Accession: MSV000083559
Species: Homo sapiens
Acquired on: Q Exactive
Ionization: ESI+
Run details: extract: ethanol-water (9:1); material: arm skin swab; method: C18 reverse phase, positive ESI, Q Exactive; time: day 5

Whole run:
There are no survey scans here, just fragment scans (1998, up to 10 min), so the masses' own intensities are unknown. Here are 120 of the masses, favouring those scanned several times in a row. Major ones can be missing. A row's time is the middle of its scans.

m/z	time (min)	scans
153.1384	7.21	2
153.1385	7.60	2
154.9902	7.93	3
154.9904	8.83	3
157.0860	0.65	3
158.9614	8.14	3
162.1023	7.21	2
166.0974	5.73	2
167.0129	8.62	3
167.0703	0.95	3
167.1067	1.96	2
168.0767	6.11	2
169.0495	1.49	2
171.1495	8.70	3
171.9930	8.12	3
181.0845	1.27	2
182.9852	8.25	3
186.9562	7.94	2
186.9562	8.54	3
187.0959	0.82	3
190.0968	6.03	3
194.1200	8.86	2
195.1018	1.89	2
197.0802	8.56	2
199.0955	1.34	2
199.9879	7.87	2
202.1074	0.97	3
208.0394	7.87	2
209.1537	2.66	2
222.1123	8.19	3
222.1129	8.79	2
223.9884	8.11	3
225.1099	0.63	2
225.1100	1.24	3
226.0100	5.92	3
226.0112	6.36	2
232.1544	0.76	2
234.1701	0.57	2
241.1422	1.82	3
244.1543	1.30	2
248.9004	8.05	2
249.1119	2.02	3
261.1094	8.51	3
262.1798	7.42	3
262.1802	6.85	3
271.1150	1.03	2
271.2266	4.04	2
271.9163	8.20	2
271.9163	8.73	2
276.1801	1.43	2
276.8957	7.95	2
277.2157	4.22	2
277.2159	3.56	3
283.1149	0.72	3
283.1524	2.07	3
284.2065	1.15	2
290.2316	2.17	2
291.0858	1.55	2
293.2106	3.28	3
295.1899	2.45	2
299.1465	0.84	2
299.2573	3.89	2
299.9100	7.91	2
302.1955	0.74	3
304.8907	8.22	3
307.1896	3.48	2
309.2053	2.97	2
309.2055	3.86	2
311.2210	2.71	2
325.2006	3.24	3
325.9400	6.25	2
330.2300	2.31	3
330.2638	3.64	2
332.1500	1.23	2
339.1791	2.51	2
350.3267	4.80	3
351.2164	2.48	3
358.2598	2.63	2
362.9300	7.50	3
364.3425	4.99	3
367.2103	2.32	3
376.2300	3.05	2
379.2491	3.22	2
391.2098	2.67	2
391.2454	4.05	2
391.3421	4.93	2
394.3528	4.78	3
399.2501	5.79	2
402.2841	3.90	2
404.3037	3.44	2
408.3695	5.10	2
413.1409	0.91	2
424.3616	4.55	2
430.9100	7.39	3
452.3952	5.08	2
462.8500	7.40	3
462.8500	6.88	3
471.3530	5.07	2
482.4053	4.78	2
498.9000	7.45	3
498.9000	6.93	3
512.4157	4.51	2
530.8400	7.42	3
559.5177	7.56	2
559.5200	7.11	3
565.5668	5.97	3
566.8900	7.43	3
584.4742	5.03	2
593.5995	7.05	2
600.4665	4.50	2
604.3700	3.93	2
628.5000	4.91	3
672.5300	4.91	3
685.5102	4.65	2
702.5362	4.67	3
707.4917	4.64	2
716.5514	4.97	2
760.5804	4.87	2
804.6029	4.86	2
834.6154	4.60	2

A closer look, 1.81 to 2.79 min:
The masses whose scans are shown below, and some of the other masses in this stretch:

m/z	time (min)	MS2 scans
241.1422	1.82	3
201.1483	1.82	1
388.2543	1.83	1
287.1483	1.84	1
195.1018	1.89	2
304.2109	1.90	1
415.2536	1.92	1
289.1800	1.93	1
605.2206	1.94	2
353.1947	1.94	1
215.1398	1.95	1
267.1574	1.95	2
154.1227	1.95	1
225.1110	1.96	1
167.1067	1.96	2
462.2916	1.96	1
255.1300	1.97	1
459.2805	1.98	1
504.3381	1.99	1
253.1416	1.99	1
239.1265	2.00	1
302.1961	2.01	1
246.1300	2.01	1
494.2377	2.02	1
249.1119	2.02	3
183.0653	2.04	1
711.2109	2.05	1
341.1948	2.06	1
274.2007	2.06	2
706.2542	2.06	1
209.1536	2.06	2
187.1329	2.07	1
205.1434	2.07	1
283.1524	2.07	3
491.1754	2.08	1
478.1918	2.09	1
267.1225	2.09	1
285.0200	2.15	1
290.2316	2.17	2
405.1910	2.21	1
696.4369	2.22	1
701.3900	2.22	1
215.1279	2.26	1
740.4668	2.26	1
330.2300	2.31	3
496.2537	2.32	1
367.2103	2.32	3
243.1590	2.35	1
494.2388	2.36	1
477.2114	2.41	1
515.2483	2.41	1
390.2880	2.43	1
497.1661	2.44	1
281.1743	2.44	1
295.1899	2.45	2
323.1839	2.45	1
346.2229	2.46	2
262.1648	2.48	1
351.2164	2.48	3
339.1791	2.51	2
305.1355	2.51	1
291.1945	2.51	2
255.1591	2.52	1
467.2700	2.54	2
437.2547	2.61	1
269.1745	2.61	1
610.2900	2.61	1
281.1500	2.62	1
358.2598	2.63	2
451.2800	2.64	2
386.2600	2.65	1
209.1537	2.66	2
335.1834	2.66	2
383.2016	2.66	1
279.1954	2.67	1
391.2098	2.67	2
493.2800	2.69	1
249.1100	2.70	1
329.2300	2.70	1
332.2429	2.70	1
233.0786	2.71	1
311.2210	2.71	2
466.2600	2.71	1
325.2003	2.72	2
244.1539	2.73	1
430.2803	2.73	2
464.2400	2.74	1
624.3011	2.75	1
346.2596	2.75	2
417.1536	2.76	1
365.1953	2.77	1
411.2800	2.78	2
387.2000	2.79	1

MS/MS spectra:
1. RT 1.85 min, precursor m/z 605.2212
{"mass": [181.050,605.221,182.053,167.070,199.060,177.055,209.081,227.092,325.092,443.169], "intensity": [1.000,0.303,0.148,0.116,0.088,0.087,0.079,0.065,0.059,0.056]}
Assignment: [M+Na]+ of C28H38O13; a weak lead is Lyoniresinol 9'-glucoside, COc1cc(C2c3c(cc(OC)c(O)c3OC)CC(CO)C2COC2OC(CO)C(O)C(O)C2O)cc(OC)c1O or something close to it. This scan alone may not settle the call.
Chance of each structure for C28H38O13 [M+Na]+: Lyoniresinol 9'-glucoside, COc1cc(C2c3c(cc(OC)c(O)c3OC)CC(CO)C2COC2OC(CO)C(O)C(O)C2O)cc(OC)c1O 0.20; COc1cc(CC2COC(c3cc(OC)c(O)c(OC)c3)C2COC2OC(CO)C(O)C(O)C2O)cc(OC)c1O 0.08; Lyoniresinol 9-glucoside, COc1cc(C2c3c(cc(OC)c(O)c3OC)CC(COC3OC(CO)C(O)C(O)C3O)C2CO)cc(OC)c1O 0.03; other 0.69
Assigned peaks: 167.070 C9H11O3+; 177.055 C10H9O3+; 181.050 C9H9O4+; 199.060 C9H11O5+; 209.081 C11H13O4+; 227.092 C11H15O5+; 325.092 C15H17O8+; 443.169 C22H28NaO8+; 605.221 C28H38NaO13+ precursor

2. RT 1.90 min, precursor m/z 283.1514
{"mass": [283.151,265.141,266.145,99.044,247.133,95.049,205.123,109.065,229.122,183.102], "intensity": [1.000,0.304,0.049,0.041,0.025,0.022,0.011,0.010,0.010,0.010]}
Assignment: Likely formula C13H24O5 ([M+Na]+, ion C13H24NaO5+).
Assigned peaks: 95.049 C6H7O+; 99.044 C5H7O2+; 265.141 C13H22NaO4+ (loss of H2O); 283.151 C13H24NaO5+ precursor

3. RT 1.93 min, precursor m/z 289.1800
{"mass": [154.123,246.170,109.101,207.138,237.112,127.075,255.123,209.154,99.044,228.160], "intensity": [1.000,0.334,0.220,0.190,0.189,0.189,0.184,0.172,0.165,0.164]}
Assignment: Best ion formula, uncertain: C18H25O3+. The call may need more than this one scan. Much of the strong signal is not assigned to this ion.

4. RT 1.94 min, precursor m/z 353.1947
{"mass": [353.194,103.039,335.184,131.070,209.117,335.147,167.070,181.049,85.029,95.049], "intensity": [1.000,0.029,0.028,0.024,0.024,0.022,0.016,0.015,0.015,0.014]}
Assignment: Best ion formula, uncertain: C17H30NaO6+. This scan alone may not settle the call.
Assigned peaks: 85.029 C4H5O2+; 95.049 C6H7O+; 103.039 C4H7O3+; 131.070 C6H11O3+; 167.070 C9H11O3+; 181.049 C9H9O4+; 209.117 C12H17O3+; 335.184 C17H28NaO5+ (loss of H2O); 353.194 C17H30NaO6+ precursor

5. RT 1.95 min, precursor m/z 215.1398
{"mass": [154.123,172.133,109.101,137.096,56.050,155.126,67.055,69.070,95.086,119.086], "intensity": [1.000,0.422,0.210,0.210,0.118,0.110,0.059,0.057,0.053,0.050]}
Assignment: Likely Dethiobiotin, CC1NC(=O)NC1CCCCCC(=O)O (C10H18N2O3, [M+H]+).
Chance of each structure for C10H18N2O3 [M+H]+: Dethiobiotin, CC1NC(=O)NC1CCCCCC(=O)O 0.78; other 0.22
Assigned peaks: 56.050 C3H6N+; 67.055 C5H7+; 69.070 C5H9+; 95.086 C7H11+; 109.101 C8H13+; 119.086 C9H11+; 137.096 C9H13O+ (loss of CH6N2O2); 154.123 C9H16NO+ (loss of CH3NO2); 172.133 C9H18NO2+ (loss of HNCO)

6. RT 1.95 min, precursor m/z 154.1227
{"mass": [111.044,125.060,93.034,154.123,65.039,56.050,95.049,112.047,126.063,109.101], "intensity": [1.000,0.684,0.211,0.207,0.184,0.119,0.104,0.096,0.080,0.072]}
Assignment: The ion is C9H16NO+. Much of the strong signal is not assigned to this ion.

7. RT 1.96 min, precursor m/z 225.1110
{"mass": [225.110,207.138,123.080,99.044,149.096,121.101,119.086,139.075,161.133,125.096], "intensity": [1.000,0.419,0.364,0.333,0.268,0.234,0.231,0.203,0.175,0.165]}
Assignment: By mass alone: 149.096 C10H13O+, 125.096 C8H13O+, 121.101 C9H13+, 119.086 C9H11+, 99.044 C5H7O2+. Formula: undetermined. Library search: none.

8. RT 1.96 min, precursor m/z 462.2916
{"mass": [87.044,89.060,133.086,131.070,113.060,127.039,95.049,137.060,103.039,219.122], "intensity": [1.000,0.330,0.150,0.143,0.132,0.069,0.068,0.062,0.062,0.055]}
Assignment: Likely formula C19H40O11 ([M+NH4]+, ion C19H44NO11+). Likely class: Organooxygen compounds.
Chance of each structure for C19H40O11 [M+NH4]+: COC(O)COCCOCCOCCOCCOCCOCCOCCOCCO 0.18; OCCOCCOCCOCCOCCOCCOCCOCCOCCOCO 0.05; other 0.77
Assigned peaks: 87.044 C4H7O2+; 89.060 C4H9O2+; 95.049 C6H7O+; 103.039 C4H7O3+; 113.060 C6H9O2+; 127.039 C6H7O3+; 131.070 C6H11O3+; 133.086 C6H13O3+; 137.060 C8H9O2+; 219.122 C10H19O5+

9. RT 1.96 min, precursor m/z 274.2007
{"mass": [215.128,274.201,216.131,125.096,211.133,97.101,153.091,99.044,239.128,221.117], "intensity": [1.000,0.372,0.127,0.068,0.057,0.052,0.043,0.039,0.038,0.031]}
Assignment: Likely formula C14H28NO4 ([M]+, ion C14H28NO4+).
Chance of each structure for C14H28NO4 [M]+: 2-(8-carboxyoctanoyloxy)ethyl-trimethylazanium, C[N+](C)(C)CCOC(=O)CCCCCCCC(=O)O (in silico) 0.11; other 0.89
Assigned peaks: 97.101 C7H13+; 125.096 C8H13O+; 211.133 C12H19O3+; 215.128 C11H19O4+ (loss of C3H9N); 274.201 C14H28NO4+ precursor

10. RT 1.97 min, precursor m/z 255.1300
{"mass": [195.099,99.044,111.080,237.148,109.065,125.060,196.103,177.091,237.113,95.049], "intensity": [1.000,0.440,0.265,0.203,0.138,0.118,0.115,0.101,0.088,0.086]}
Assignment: By mass alone: 111.080 C7H11O+, 99.044 C5H7O2+. Formula: undetermined. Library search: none.

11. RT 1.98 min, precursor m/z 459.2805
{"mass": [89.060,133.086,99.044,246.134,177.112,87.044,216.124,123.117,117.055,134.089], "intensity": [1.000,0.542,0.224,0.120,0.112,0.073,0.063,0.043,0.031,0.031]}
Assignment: Likely decaethylene glycol, OCCOCCOCCOCCOCCOCCOCCOCCOCCOCCO (C20H42O11, [M+H]+). Likely class: Organooxygen compounds.
Chance of each structure for C20H42O11 [M+H]+: decaethylene glycol, OCCOCCOCCOCCOCCOCCOCCOCCOCCOCCO 0.75; other 0.25
Assigned peaks: 87.044 C4H7O2+; 89.060 C4H9O2+; 99.044 C5H7O2+; 123.117 C9H15+; 133.086 C6H13O3+; 177.112 C8H17O4+

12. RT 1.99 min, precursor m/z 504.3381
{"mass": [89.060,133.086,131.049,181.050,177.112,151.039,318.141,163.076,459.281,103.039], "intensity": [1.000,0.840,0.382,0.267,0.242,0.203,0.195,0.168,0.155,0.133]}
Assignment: Likely formula C22H46O11 ([M+NH4]+, ion C22H50NO11+). Likely class: Organooxygen compounds.
Chance of each structure for C22H46O11 [M+NH4]+: CCOCCOCCOCCOCCOCCOCCOCCOCCOCCOCCO 0.09; OCCOCCOCCOCCOCCCCOCCOCCOCCOCCOCCO 0.06; other 0.85
Assigned peaks: 89.060 C4H9O2+; 103.039 C4H7O3+; 131.049 C9H7O+; 133.086 C6H13O3+; 151.039 C8H7O3+; 163.076 C10H11O2+; 177.112 C8H17O4+; 181.050 C9H9O4+; 459.281 C20H43O11+ (loss of C2H7N)

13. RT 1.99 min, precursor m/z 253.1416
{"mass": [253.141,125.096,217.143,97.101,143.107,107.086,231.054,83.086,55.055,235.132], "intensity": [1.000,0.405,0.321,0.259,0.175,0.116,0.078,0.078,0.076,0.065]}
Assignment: Neutral losses: H2O to 235.132. By mass alone: 143.107 C8H15O2+, 125.096 C8H13O+, 107.086 C8H11+, 97.101 C7H13+, 83.086 C6H11+, 55.055 C4H7+. Tentative formulas, best first: C12H22NaO4+, score 0.10. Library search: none.

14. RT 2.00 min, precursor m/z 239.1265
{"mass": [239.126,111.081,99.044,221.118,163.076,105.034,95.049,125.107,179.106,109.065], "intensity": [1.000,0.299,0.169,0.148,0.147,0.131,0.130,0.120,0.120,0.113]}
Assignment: Neutral losses: C2H4O2 to 179.106. By mass alone: 111.081 C7H11O+, 109.065 C7H9O+, 99.044 C5H7O2+, 95.049 C6H7O+. Formula: undetermined. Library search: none. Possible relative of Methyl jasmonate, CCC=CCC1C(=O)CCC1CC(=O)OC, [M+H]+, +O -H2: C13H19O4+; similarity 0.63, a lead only.

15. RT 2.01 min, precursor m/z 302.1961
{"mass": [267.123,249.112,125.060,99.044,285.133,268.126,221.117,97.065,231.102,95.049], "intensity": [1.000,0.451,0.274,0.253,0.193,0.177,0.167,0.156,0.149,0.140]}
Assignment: Likely formula C15H24O5 ([M+NH4]+, ion C15H28NO5+).
Assigned peaks: 95.049 C6H7O+; 97.065 C6H9O+; 99.044 C5H7O2+; 125.060 C7H9O2+; 221.117 C13H17O3+

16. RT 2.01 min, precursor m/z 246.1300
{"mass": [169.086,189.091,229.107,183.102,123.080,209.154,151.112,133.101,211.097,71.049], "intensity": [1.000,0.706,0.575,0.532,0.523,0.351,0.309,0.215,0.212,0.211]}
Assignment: By mass alone: 133.101 C10H13+. Formula: undetermined. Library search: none.

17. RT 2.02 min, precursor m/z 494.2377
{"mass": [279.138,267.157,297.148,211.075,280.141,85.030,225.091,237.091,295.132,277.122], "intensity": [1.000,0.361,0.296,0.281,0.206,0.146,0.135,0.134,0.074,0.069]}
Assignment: Likely formula C25H32O9 ([M+NH4]+, ion C25H36NO9+).

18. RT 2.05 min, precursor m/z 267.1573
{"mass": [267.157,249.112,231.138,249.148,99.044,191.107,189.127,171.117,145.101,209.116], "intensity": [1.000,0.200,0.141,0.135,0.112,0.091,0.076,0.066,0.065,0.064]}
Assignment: Best ion formula, uncertain: C13H24NaO4+. This scan alone may not settle the call.
Assigned peaks: 99.044 C5H7O2+; 145.101 C11H13+; 171.117 C13H15+; 189.127 C13H17O+; 209.116 C10H18NaO3+ (loss of C3H6O); 267.157 C13H24NaO4+ precursor

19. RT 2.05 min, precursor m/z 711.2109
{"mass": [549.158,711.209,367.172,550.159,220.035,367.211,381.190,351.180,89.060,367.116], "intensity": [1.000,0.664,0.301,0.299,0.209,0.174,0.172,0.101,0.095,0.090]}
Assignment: Likely formula C30H40O18 ([M+Na]+, ion C30H40NaO18+).
Chance of each structure for C30H40O18 [M+Na]+: COc1cc(C(=O)OCC2OC(Oc3c(OC)cc(CO)cc3OC)C(O)C(O)C2O)cc(OC)c1OC1OC(CO)C(O)C(O)C1O (in silico) 0.09; COc1cc(OC2OC(COC(=O)c3cc(OC)c(OC4OC(CO)C(O)C(O)C4O)c(OC)c3)C(O)C(O)C2O)cc(OC)c1OC (in silico) 0.08; other 0.83
Assigned peaks: 89.060 C4H9O2+; 220.035 C9H9NaO5+•; 367.116 C19H20NaO6+; 367.172 C17H28NaO7+; 367.211 C20H31O6+; 549.158 C24H30NaO13+; 711.209 C30H40NaO18+ precursor

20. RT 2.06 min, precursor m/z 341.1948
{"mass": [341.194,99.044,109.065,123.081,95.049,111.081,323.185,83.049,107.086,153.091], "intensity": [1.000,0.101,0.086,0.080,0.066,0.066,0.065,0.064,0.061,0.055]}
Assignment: Neutral losses: H2O to 323.185. Tentative formulas, best first: C18H29O6+, score 0.86. If C18H29O6+: assigned product ions: 323.185 C18H27O5+, 153.091 C9H13O2+, 111.081 C7H11O+, 109.065 C7H9O+, 107.086 C8H11+, 99.044 C5H7O2+, 95.049 C6H7O+, 83.049 C5H7O+. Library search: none.

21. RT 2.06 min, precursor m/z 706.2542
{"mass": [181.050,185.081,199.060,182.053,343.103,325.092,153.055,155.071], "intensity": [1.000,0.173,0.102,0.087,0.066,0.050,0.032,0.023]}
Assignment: Elutes with scan 19, and the two masses fit one molecule, C30H40O18, as [M+Na]+ there and [M+NH4]+ here. The ion is then C30H44NO18+.
Assigned peaks: 181.050 C9H9O4+; 185.081 C9H13O4+; 199.060 C9H11O5+; 325.092 C15H17O8+; 343.103 C15H19O9+

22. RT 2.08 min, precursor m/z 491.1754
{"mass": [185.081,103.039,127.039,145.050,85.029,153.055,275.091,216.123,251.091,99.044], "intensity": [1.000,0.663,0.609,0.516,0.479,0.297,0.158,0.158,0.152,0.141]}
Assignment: Likely formula C21H30O13 ([M+H]+, ion C21H31O13+). Likely class: Saccharolipids.
Chance of each structure for C21H30O13 [M+H]+: COc1cc(OC2OC(COC(=O)CC(C)(O)CC(=O)O)C(O)C(O)C2O)cc(OC)c1OC (in silico) 0.21; other 0.79
Assigned peaks: 85.029 C4H5O2+; 99.044 C5H7O2+; 103.039 C4H7O3+; 127.039 C6H7O3+; 145.050 C6H9O4+; 153.055 C8H9O3+; 185.081 C9H13O4+; 251.091 C13H15O5+

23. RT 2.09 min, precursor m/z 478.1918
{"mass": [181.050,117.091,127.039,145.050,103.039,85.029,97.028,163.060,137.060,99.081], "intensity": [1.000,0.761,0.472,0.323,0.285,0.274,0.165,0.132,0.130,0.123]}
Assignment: Likely formula C20H28O12 ([M+NH4]+, ion C20H32NO12+).
Assigned peaks: 85.029 C4H5O2+; 97.028 C5H5O2+; 99.081 C6H11O+; 103.039 C4H7O3+; 117.091 C6H13O2+; 127.039 C6H7O3+; 137.060 C8H9O2+; 145.050 C6H9O4+; 163.060 C6H11O5+; 181.050 C9H9O4+

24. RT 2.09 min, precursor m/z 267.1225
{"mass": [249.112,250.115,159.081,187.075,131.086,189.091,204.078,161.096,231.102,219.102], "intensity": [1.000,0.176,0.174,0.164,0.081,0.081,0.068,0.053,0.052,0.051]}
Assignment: Likely formula C14H18O5 ([M+H]+, ion C14H19O5+).
Assigned peaks: 131.086 C10H11+; 159.081 C11H11O+; 161.096 C11H13O+; 187.075 C12H11O2+; 189.091 C12H13O2+ (loss of C2H6O3); 219.102 C13H15O3+ (loss of CH4O2); 231.102 C14H15O3+ (loss of 2 H2O); 249.112 C14H17O4+ (loss of H2O)

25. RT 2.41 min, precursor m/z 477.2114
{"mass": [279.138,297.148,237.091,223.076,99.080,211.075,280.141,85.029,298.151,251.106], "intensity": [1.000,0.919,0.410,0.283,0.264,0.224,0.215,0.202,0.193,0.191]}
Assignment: Likely formula C25H32O9 ([M+H]+, ion C25H33O9+).
Assigned peaks: 85.029 C4H5O2+; 99.080 C6H11O+; 211.075 C14H11O2+; 223.076 C15H11O2+; 237.091 C16H13O2+; 251.106 C17H15O2+; 279.138 C19H19O2+; 297.148 C19H21O3+

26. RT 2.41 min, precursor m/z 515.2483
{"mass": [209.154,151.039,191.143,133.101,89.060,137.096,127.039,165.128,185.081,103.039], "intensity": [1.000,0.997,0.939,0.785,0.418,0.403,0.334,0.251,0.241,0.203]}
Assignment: Likely formula C25H38O11 ([M+H]+, ion C25H39O11+). Likely class: Saccharolipids.
Chance of each structure for C25H38O11 [M+H]+: CC1=CC(=O)CC(C)(C)C1C=CC(C)OC1OC(CO)C(O)C(OC(=O)CC(C)(O)CC(=O)O)C1O (in silico) 0.08; CC1=CC(=O)CC(C)(C)C1C=CC(C)OC1OC(COC(=O)CC(C)(O)CC(=O)O)C(O)C(O)C1O (in silico) 0.07; other 0.85
Assigned peaks: 89.060 C4H9O2+; 103.039 C4H7O3+; 127.039 C6H7O3+; 133.101 C10H13+; 137.096 C9H13O+; 151.039 C8H7O3+; 165.128 C11H17O+; 185.081 C9H13O4+; 191.143 C13H19O+; 209.154 C13H21O2+

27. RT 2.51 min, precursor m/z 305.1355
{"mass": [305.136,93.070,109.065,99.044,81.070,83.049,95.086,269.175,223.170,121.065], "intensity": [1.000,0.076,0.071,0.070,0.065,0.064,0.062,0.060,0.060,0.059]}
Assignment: Likely formula C15H22O5 ([M+Na]+, ion C15H22NaO5+).
Assigned peaks: 81.070 C6H9+; 83.049 C5H7O+; 93.070 C7H9+; 95.086 C7H11+; 99.044 C5H7O2+; 109.065 C7H9O+; 121.065 C8H9O+; 305.136 C15H22NaO5+ precursor

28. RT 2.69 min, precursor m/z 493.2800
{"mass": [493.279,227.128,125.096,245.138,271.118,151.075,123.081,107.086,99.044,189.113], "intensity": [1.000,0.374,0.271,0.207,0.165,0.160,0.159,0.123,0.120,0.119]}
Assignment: Best ion formula, uncertain: C27H41O8+.
Assigned peaks: 99.044 C5H7O2+; 107.086 C8H11+; 125.096 C8H13O+; 151.075 C9H11O2+; 189.113 C9H17O4+; 227.128 C12H19O4+; 245.138 C12H21O5+; 271.118 C13H19O6+; 493.279 C27H41O8+ precursor

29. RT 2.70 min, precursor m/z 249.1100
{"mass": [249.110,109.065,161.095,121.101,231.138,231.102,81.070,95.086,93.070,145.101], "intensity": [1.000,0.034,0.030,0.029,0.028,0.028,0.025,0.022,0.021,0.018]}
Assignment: Likely formula C12H18O4 ([M+Na]+, ion C12H18NaO4+).
Assigned peaks: 81.070 C6H9+; 93.070 C7H9+; 95.086 C7H11+; 109.065 C7H9O+; 121.101 C9H13+; 145.101 C11H13+; 249.110 C12H18NaO4+ precursor

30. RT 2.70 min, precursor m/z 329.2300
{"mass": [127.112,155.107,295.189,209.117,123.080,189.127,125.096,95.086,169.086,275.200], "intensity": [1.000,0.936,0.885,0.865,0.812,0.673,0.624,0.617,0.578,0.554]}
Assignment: Likely formula C18H32O5 ([M+H]+, ion C18H33O5+).
Assigned peaks: 95.086 C7H11+; 125.096 C8H13O+; 127.112 C8H15O+; 155.107 C9H15O2+; 169.086 C9H13O3+; 275.200 C18H27O2+ (loss of 3 H2O); 295.189 C17H27O4+

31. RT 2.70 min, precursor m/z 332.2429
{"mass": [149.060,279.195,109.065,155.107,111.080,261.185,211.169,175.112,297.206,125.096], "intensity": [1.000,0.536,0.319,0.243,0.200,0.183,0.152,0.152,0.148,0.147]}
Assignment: Likely formula C17H30O5 ([M+NH4]+, ion C17H34NO5+).
Assigned peaks: 109.065 C7H9O+; 111.080 C7H11O+; 125.096 C8H13O+; 149.060 C9H9O2+; 155.107 C9H15O2+; 175.112 C12H15O+; 211.169 C13H23O2+; 261.185 C17H25O2+; 279.195 C17H27O3+ (loss of 2 H2O + NH3); 297.206 C17H29O4+ (loss of H2O + NH3)

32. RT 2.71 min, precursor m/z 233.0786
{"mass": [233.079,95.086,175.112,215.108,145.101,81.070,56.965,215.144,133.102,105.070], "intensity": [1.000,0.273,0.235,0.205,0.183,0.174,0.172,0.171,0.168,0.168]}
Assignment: Likely formula C11H14O4 ([M+Na]+, ion C11H14NaO4+). This scan alone may not settle the call.
Assigned peaks: 81.070 C6H9+; 95.086 C7H11+; 105.070 C8H9+; 233.079 C11H14NaO4+ precursor

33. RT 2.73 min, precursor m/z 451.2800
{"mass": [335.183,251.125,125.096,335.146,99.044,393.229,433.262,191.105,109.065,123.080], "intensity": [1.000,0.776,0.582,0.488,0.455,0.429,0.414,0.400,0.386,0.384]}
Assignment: By mass alone: 125.096 C8H13O+, 109.065 C7H9O+, 99.044 C5H7O2+. Formula: undetermined. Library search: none.

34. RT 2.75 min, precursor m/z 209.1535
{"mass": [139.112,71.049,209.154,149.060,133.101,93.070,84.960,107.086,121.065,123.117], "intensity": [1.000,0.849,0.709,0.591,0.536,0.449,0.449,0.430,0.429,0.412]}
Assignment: Likely formula C13H20O2 ([M+H]+, ion C13H21O2+).
Assigned peaks: 71.049 C4H7O+; 93.070 C7H9+; 107.086 C8H11+; 121.065 C8H9O+ (loss of C5H12O); 123.117 C9H15+ (loss of C4H6O2); 133.101 C10H13+ (loss of C3H8O2); 139.112 C9H15O+ (loss of C4H6O); 209.154 C13H21O2+ precursor

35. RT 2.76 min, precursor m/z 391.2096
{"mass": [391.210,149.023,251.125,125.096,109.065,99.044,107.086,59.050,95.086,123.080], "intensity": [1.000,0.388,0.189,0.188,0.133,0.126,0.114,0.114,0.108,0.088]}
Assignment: Likely formula C20H32O6 ([M+Na]+, ion C20H32NaO6+).
Assigned peaks: 59.050 C3H7O+; 95.086 C7H11+; 99.044 C5H7O2+; 107.086 C8H11+; 109.065 C7H9O+; 125.096 C8H13O+; 149.023 C8H5O3+; 251.125 C12H20NaO4+; 391.210 C20H32NaO6+ precursor

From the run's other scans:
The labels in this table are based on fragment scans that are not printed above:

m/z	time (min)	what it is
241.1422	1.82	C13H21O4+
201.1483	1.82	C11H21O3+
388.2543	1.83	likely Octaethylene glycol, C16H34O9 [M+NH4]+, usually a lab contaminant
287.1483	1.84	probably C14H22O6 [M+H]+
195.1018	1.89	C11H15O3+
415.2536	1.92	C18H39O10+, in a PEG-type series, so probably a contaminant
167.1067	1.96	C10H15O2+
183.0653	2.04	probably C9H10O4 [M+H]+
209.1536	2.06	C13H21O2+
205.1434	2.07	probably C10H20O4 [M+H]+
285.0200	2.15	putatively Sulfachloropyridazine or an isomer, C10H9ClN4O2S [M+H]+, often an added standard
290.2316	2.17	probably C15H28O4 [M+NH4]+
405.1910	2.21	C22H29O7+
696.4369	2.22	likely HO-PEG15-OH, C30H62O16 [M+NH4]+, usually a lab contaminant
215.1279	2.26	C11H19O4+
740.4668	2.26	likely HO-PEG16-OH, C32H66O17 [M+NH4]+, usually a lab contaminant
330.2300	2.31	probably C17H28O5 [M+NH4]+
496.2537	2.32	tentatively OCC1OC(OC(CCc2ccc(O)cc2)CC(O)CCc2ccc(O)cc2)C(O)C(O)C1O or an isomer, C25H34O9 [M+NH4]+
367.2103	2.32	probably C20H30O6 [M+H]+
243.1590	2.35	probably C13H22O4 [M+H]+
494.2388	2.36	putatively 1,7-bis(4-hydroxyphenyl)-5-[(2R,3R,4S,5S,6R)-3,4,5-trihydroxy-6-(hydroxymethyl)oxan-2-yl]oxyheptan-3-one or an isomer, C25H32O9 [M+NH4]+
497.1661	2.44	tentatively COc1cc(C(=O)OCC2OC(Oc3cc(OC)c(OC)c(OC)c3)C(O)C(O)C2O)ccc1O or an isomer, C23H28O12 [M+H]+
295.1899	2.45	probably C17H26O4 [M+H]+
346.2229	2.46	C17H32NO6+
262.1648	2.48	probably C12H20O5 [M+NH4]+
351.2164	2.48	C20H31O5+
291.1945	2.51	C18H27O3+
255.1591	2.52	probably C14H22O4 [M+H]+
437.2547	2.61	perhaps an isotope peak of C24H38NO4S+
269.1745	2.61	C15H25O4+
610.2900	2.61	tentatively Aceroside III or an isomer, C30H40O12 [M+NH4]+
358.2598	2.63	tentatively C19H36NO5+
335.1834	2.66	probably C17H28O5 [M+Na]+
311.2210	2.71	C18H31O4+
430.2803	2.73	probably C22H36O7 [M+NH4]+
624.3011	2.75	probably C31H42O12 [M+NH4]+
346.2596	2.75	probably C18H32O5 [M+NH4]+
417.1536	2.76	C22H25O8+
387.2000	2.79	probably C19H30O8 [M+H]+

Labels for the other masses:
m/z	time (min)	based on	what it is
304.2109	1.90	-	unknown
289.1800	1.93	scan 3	tentatively C18H25O3+ (the spectrum may be mixed)
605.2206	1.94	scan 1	tentatively Lyoniresinol 9'-glucoside or an isomer, C28H38O13 [M+Na]+
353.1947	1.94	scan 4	tentatively C17H30NaO6+
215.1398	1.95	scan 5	likely Dethiobiotin, C10H18N2O3 [M+H]+
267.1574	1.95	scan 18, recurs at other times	tentatively C13H24NaO4+ (perhaps background, or a peak's tail)
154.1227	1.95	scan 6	probably C9H16NO+ (the spectrum may be mixed)
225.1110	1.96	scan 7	unknown
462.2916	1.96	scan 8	probably C19H40O11 [M+NH4]+
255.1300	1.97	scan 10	unknown
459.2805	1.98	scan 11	likely decaethylene glycol, C20H42O11 [M+H]+, usually a lab contaminant
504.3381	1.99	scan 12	probably C22H46O11 [M+NH4]+, in a PEG-type series, so probably a contaminant
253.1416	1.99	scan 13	unknown
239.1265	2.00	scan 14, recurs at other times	unknown (perhaps background, or a peak's tail)
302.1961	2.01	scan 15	probably C15H24O5 [M+NH4]+
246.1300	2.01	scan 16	unknown
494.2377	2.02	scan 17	probably C25H32O9 [M+NH4]+
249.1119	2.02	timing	probably [M+H-H2O]+ of the molecule that gives 267.1225 (C14H18O5)
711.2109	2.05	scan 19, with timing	probably [M+Na]+ of the molecule that gives 706.2542 (C30H40O18)
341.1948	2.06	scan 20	unknown
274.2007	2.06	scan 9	probably C14H28NO4 [M]+
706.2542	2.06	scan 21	probably C30H40O18 [M+NH4]+
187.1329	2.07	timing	probably [M+H-H2O]+ of the molecule that gives 205.1434 (C10H20O4)
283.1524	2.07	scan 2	probably C13H24O5 [M+Na]+
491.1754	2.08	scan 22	probably C21H30O13 [M+H]+
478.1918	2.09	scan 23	probably C20H28O12 [M+NH4]+
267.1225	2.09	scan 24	probably C14H18O5 [M+H]+
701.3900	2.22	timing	probably [M+Na]+ of the molecule that gives 696.4369 (likely HO-PEG15-OH), usually a lab contaminant
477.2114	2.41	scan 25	probably C25H32O9 [M+H]+
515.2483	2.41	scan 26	probably C25H38O11 [M+H]+
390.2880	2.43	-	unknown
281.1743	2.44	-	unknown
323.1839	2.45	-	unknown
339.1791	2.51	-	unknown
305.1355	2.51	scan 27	probably C15H22O5 [M+Na]+
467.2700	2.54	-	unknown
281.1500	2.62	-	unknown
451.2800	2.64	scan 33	unknown
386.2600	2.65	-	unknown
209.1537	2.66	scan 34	probably C13H20O2 [M+H]+
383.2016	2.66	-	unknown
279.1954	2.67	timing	probably [M+H-2H2O]+ of the molecule that gives 332.2429 (C17H30O5)
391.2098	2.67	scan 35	probably C20H32O6 [M+Na]+
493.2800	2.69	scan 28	tentatively C27H41O8+
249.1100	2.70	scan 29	probably C12H18O4 [M+Na]+
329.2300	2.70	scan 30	probably C18H32O5 [M+H]+
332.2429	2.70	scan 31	probably C17H30O5 [M+NH4]+
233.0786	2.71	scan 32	probably C11H14O4 [M+Na]+
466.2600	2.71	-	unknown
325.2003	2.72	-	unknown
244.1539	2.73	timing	probably [M+NH4]+ of the molecule that gives 249.1100 (C12H18O4)
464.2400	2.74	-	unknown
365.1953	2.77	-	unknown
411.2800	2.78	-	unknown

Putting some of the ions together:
- At 2.06 min, 2 masses probably come from one molecule, C30H40O18: 706.2542 [M+NH4]+ and 711.2109 [M+Na]+.
- At 2.07 min, 2 masses probably come from one molecule, C10H20O4: 205.1434 [M+H]+ and 187.1329 [M+H-H2O]+.
- At 2.09 min, 2 masses probably come from one molecule, C14H18O5: 267.1225 [M+H]+ and 249.1119 [M+H-H2O]+.
- At 2.22 min, 2 masses probably come from one molecule, likely HO-PEG15-OH (C30H62O16), usually a lab contaminant: 696.4369 [M+NH4]+ and 701.3900 [M+Na]+.
- At 2.70 min, 2 masses probably come from one molecule, C12H18O4: 249.1100 [M+Na]+ and 244.1539 [M+NH4]+.
- At 2.70 min, 2 masses probably come from one molecule, C17H30O5: 332.2429 [M+NH4]+ and 279.1954 [M+H-2H2O]+.